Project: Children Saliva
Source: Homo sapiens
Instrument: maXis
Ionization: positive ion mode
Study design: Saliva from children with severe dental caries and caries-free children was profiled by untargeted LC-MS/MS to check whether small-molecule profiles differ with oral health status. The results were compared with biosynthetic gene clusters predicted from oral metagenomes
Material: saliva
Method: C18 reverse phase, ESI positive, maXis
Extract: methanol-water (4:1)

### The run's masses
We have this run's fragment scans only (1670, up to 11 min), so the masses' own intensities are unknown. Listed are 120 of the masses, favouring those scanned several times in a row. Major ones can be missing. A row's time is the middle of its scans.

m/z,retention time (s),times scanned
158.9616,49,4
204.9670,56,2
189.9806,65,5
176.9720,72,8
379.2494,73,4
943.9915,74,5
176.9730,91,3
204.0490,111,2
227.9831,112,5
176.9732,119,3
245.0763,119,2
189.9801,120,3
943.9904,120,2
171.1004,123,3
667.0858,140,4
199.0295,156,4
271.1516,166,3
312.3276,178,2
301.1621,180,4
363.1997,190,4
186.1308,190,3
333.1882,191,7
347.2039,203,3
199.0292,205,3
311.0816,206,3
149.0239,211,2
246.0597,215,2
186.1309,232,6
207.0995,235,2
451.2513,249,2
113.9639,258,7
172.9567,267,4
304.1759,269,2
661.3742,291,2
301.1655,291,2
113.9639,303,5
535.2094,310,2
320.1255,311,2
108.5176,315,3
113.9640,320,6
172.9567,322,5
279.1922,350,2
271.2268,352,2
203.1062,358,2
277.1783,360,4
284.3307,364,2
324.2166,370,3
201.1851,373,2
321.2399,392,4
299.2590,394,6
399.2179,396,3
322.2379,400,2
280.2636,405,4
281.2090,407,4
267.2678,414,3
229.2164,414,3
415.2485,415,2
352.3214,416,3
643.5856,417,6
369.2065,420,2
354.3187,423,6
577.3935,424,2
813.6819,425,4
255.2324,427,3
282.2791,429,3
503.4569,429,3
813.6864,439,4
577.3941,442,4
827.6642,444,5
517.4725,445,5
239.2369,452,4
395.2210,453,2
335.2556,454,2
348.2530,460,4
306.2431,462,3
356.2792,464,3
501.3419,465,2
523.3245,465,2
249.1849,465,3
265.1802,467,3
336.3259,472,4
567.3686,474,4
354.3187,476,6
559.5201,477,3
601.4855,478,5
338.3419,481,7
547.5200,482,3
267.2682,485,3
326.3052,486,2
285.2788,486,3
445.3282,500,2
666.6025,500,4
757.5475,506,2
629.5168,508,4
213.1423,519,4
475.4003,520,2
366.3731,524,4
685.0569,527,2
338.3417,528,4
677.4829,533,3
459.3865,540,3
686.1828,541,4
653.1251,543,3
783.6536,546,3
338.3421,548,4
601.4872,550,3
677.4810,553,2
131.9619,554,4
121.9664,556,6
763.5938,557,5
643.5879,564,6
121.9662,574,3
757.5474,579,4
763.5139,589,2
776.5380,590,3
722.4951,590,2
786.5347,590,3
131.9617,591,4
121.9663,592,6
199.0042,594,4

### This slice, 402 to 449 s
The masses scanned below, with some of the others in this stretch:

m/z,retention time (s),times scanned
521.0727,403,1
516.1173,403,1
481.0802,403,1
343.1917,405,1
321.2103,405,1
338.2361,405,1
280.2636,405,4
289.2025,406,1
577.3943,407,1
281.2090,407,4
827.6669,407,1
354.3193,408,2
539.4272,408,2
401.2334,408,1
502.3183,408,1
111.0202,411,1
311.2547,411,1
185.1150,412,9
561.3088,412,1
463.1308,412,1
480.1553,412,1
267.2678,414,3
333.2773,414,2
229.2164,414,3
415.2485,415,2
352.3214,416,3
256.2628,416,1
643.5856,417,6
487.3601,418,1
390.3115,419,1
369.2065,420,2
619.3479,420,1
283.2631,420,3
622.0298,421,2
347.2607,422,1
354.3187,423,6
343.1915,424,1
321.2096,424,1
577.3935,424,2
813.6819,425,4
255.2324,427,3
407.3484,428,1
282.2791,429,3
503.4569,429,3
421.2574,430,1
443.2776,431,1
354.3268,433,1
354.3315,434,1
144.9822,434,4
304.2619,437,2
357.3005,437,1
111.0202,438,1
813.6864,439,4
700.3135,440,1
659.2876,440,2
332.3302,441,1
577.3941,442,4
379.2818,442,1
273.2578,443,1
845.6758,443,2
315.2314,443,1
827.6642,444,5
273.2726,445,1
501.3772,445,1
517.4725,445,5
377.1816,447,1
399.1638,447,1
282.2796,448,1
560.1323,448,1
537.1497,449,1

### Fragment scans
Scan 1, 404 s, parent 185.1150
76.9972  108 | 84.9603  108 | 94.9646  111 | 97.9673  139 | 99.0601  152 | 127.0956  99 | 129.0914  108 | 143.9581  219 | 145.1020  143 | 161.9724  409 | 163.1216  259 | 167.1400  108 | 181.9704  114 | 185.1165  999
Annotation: Fragments with one fitting formula: 129.0914 C7H13O2+.

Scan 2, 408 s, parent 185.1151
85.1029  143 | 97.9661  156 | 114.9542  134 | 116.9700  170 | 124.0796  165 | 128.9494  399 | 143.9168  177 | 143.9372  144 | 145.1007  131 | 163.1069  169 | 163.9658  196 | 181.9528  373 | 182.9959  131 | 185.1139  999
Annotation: No annotation.

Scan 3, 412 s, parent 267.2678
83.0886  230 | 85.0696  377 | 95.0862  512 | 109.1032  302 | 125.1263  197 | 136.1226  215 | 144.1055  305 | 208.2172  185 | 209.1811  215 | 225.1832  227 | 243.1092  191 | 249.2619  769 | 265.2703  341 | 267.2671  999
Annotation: Best ion formula, uncertain: C18H35O+. Much of the strong signal is not assigned to this ion.

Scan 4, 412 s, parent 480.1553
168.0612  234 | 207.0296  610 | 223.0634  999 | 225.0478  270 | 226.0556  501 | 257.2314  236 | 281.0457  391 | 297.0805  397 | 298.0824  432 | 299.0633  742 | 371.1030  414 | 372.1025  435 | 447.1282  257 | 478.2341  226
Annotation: Likely siloxane background ion. Estimated probability 0.52.

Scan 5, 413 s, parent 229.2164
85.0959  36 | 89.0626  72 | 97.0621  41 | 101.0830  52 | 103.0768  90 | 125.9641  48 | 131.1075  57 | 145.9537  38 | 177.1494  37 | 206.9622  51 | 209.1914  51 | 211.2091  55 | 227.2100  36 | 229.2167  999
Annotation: C14H29O2+; most likely C14H28O2 as [M+H]+. No structure assigned.

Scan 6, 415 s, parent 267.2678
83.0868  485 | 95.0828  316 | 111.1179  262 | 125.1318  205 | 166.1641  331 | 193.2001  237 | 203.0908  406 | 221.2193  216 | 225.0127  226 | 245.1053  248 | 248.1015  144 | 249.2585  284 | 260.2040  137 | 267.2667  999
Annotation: Best ion formula, uncertain: C18H35O+.

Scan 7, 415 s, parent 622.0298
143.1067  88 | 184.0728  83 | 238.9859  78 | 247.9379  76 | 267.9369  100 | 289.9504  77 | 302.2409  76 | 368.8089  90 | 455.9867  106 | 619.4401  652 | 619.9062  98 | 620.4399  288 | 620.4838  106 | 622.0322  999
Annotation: No annotation.

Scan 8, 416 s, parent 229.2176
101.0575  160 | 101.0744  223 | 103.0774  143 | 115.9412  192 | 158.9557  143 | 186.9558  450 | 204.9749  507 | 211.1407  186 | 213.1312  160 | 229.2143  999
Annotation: The ion is C14H29O2+. A better scan would help confirm this. Much of the strong signal is not assigned to this ion.

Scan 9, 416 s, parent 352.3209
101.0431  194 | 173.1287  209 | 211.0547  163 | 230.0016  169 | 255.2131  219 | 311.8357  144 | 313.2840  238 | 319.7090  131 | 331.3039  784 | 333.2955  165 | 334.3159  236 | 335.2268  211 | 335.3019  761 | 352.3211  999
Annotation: Best ion formula, uncertain: C22H42NO2+. A better scan would help confirm this. Much of the strong signal is not assigned to this ion.

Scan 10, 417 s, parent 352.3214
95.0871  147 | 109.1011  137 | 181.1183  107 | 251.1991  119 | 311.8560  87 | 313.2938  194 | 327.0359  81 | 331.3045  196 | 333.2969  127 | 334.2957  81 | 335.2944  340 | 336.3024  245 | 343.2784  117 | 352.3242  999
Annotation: Mass differences fit NH3 to 335.2944. Fragments with one fitting formula: 109.1011 C8H13+.

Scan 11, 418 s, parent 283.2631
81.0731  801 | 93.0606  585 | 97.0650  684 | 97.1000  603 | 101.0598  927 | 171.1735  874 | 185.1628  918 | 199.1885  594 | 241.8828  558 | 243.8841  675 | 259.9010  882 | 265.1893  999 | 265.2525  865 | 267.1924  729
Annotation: Mass differences fit H2O to 265.2525. Fragments with one fitting formula: 97.1000 C7H13+.

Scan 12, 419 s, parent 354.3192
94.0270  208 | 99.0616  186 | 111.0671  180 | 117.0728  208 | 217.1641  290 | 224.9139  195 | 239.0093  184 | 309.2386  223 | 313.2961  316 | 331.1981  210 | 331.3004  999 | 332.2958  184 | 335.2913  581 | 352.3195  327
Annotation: Best ion formula, uncertain: C22H42NO2+. The selected precursor is its M+2 isotope peak.

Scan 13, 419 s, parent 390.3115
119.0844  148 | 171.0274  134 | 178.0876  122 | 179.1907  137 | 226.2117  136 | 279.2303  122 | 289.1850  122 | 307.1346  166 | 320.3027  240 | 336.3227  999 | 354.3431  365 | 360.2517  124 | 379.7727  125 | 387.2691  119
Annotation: Unknown.

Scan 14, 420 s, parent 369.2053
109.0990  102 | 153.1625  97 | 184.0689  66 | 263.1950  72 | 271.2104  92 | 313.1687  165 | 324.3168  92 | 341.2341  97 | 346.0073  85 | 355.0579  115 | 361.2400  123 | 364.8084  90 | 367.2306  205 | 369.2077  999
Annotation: Best ion formula, uncertain: C18H34NaO4S+. Another ion of the same compound would help confirm this.

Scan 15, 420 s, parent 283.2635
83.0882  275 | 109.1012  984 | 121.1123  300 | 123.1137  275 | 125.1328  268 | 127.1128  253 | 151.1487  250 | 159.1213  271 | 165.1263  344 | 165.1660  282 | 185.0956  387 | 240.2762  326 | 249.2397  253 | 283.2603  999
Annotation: Fragments with one fitting formula: 151.1487 C11H19+, 127.1128 C8H15O+, 125.1328 C9H17+, 109.1012 C8H13+.

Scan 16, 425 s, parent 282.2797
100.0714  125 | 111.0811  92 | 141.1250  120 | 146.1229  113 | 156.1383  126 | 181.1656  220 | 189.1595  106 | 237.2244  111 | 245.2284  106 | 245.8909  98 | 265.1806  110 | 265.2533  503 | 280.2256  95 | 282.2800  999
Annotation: C18H36NO+; most likely C18H35NO as [M+H]+. No structure assigned.

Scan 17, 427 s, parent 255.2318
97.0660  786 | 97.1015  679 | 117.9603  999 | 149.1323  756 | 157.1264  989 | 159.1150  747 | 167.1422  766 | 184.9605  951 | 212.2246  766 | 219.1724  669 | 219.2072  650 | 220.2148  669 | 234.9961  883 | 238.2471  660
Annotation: C16H31O2+; most likely C16H30O2 as [M+H]+. No structure assigned. Much of the strong signal is not assigned to this ion.

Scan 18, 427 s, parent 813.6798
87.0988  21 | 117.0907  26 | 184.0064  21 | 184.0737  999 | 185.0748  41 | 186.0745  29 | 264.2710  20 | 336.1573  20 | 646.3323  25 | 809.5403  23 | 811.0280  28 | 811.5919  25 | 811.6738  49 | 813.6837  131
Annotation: Likely the lipid SM 42:2;O2 (C47H93N2O6P, [M+H]+). Estimated probability 0.74.
Assigned peaks: 184.0737 C5H15NO4P+ | 813.6837 C47H94N2O6P+ precursor

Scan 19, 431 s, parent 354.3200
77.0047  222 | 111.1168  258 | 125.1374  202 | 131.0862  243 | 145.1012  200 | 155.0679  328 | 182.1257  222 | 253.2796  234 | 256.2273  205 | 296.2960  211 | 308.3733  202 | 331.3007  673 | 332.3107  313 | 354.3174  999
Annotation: Fragments with one fitting formula: 145.1012 C11H13+, 131.0862 C10H11+, 111.1168 C8H15+.

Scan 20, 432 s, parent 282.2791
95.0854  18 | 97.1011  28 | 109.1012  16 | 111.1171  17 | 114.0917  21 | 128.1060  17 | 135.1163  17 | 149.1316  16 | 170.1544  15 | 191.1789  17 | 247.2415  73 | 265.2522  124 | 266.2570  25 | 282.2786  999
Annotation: A weak lead: FA 18:1 amide, C18H35NO, [M+H]+. Estimated probability 0.55.
Assigned peaks: 95.0854 C7H11+ | 97.1011 C7H13+ | 109.1012 C8H13+ | 111.1171 C8H15+ | 114.0917 C6H12NO+ | 128.1060 C7H14NO+ | 135.1163 C10H15+ | 149.1316 C11H17+ | 170.1544 C10H20NO+ | 247.2415 C18H31+ loss of H2O + NH3 | 265.2522 C18H33O+ loss of NH3 | 282.2786 C18H36NO+ precursor

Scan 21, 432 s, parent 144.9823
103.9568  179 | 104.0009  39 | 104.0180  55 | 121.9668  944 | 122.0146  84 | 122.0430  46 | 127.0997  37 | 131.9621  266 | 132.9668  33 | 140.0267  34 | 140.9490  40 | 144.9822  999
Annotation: Likely inorganic or metal-containing ion. Estimated probability 0.80.

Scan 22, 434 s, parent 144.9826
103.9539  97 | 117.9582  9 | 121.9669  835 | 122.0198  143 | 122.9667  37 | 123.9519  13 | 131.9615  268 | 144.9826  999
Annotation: Likely inorganic or metal-containing ion. Estimated probability 0.80.

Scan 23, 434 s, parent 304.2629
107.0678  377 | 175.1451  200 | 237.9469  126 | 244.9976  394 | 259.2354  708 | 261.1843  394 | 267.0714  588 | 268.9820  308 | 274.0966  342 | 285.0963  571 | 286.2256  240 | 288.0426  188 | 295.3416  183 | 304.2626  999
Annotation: The ion is C18H35NNaO+. Another ion of the same compound would help confirm this. Much of the strong signal is not assigned to this ion.

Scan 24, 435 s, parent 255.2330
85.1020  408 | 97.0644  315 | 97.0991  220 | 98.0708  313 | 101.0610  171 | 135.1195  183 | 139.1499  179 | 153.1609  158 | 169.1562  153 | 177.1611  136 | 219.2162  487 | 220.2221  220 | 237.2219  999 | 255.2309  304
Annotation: C16H31O2+; most likely C16H30O2 as [M+H]+. No structure assigned. Much of the strong signal is not assigned to this ion.

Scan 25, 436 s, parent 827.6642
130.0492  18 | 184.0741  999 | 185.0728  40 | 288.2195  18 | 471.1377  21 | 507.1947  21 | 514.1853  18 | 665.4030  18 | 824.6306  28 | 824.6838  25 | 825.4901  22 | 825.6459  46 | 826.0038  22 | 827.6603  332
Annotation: Best ion formula, uncertain: C47H92N2O7P+.
Assigned peaks: 184.0741 C5H15NO4P+ | 827.6603 C47H92N2O7P+ precursor

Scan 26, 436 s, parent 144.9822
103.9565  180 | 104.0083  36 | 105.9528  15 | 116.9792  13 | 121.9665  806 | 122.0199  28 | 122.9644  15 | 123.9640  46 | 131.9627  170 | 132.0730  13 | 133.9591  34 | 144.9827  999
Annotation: Best ion formula, uncertain: C2H7ClO3P+. A better scan would help confirm this. Much of the strong signal is not assigned to this ion.

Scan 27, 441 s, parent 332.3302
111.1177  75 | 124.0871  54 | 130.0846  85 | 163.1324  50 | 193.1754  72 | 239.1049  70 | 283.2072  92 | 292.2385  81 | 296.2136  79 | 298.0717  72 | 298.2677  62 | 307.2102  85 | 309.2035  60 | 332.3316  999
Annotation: Fragments with one fitting formula: 111.1177 C8H15+.

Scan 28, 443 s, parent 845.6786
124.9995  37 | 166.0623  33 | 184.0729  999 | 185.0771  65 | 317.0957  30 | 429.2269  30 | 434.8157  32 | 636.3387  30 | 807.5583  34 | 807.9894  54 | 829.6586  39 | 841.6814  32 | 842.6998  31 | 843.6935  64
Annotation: Best ion formula, uncertain: C47H94N2O8P+.
Assigned peaks: 184.0729 C5H15NO4P+

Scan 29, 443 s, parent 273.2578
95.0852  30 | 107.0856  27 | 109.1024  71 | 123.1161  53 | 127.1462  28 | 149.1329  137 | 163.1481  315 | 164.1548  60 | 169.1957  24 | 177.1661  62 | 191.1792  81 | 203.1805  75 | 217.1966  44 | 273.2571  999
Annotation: The ion is C20H33+. Estimated probability 1.00.
Assigned peaks: 95.0852 C7H11+ | 107.0856 C8H11+ | 123.1161 C9H15+ | 149.1329 C11H17+ | 163.1481 C12H19+ | 169.1957 C12H25+ | 191.1792 C14H23+ loss of C6H10 | 203.1805 C15H23+ loss of C5H10 | 273.2571 C20H33+ precursor

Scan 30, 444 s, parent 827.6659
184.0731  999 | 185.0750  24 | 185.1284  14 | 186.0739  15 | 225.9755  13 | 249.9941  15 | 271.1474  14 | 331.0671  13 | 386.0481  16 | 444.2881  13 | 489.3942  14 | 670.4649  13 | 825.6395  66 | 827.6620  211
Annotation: Best ion formula, uncertain: C47H92N2O7P+.
Assigned peaks: 184.0731 C5H15NO4P+ | 827.6620 C47H92N2O7P+ precursor

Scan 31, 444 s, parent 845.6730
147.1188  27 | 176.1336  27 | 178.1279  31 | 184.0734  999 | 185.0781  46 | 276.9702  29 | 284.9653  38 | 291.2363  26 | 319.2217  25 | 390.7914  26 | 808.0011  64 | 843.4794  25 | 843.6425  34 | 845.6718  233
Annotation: Best ion formula, uncertain: C47H94N2O8P+.
Assigned peaks: 184.0734 C5H15NO4P+ | 845.6718 C47H94N2O8P+ precursor

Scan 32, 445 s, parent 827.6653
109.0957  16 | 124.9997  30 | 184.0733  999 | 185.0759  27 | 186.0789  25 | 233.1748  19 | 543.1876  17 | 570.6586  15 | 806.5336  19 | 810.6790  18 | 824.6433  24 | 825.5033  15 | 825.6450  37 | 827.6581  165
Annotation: Best ion formula, uncertain: C47H92N2O7P+.
Assigned peaks: 184.0733 C5H15NO4P+ | 827.6581 C47H92N2O7P+ precursor

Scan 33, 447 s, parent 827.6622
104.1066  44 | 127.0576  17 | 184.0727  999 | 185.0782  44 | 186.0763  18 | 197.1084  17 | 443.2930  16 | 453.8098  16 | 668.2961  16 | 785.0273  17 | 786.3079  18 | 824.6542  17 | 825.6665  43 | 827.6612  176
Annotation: Best ion formula, uncertain: C47H92N2O7P+. Another ion of the same compound would help confirm this. Estimated probability 0.53.
Assigned peaks: 104.1066 C5H14NO+ | 184.0727 C5H15NO4P+ | 827.6612 C47H92N2O7P+ precursor

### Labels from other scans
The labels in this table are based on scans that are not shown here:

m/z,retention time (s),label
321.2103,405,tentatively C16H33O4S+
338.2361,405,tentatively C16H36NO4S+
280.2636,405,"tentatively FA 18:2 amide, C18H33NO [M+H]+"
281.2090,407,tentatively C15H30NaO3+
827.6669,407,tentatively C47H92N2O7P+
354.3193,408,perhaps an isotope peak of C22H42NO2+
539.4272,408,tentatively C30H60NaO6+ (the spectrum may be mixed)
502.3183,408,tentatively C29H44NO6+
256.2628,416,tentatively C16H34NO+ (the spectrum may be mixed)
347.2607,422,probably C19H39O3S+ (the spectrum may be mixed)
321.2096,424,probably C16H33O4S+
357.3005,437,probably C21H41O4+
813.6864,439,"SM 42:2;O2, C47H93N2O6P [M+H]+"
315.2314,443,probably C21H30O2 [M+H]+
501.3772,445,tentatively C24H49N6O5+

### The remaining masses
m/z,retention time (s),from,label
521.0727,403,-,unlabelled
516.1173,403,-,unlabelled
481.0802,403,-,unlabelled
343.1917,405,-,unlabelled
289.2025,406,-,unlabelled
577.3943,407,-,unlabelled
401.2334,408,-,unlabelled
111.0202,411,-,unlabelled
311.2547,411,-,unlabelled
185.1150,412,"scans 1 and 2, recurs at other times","unlabelled (perhaps background, or a peak's tail)"
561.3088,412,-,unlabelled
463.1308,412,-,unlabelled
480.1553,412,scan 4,probably a siloxane background ion
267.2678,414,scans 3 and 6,tentatively C18H35O+ (the spectrum may be mixed)
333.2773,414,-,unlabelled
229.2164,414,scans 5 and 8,probably C14H28O2 [M+H]+
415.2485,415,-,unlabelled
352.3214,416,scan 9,tentatively C22H42NO2+ (the spectrum may be mixed)
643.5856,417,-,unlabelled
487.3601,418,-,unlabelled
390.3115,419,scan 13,unlabelled
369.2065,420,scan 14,tentatively C18H34NaO4S+
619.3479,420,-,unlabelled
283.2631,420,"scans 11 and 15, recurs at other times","unlabelled (perhaps background, or a peak's tail)"
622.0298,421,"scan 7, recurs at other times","unlabelled (perhaps background, or a peak's tail)"
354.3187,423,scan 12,perhaps an isotope peak of C22H42NO2+
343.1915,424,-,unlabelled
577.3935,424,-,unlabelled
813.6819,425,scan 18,"likely SM 42:2;O2, C47H93N2O6P [M+H]+"
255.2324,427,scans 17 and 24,probably C16H30O2 [M+H]+ (the spectrum may be mixed)
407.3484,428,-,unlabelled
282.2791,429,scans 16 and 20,"tentatively FA 18:1 amide, C18H35NO [M+H]+, usually a lab contaminant"
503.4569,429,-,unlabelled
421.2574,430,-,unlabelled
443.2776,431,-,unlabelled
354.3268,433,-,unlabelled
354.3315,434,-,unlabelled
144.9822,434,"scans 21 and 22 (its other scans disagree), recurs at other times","probably an inorganic or metal-containing ion (perhaps background, or a peak's tail)"
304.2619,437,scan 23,probably C18H35NNaO+ (the spectrum may be mixed)
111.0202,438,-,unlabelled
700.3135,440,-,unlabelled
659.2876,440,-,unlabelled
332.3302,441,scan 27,unlabelled
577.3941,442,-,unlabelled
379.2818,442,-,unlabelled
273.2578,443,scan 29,C20H33+
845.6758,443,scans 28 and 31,tentatively C47H94N2O8P+
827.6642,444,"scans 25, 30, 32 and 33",tentatively C47H92N2O7P+
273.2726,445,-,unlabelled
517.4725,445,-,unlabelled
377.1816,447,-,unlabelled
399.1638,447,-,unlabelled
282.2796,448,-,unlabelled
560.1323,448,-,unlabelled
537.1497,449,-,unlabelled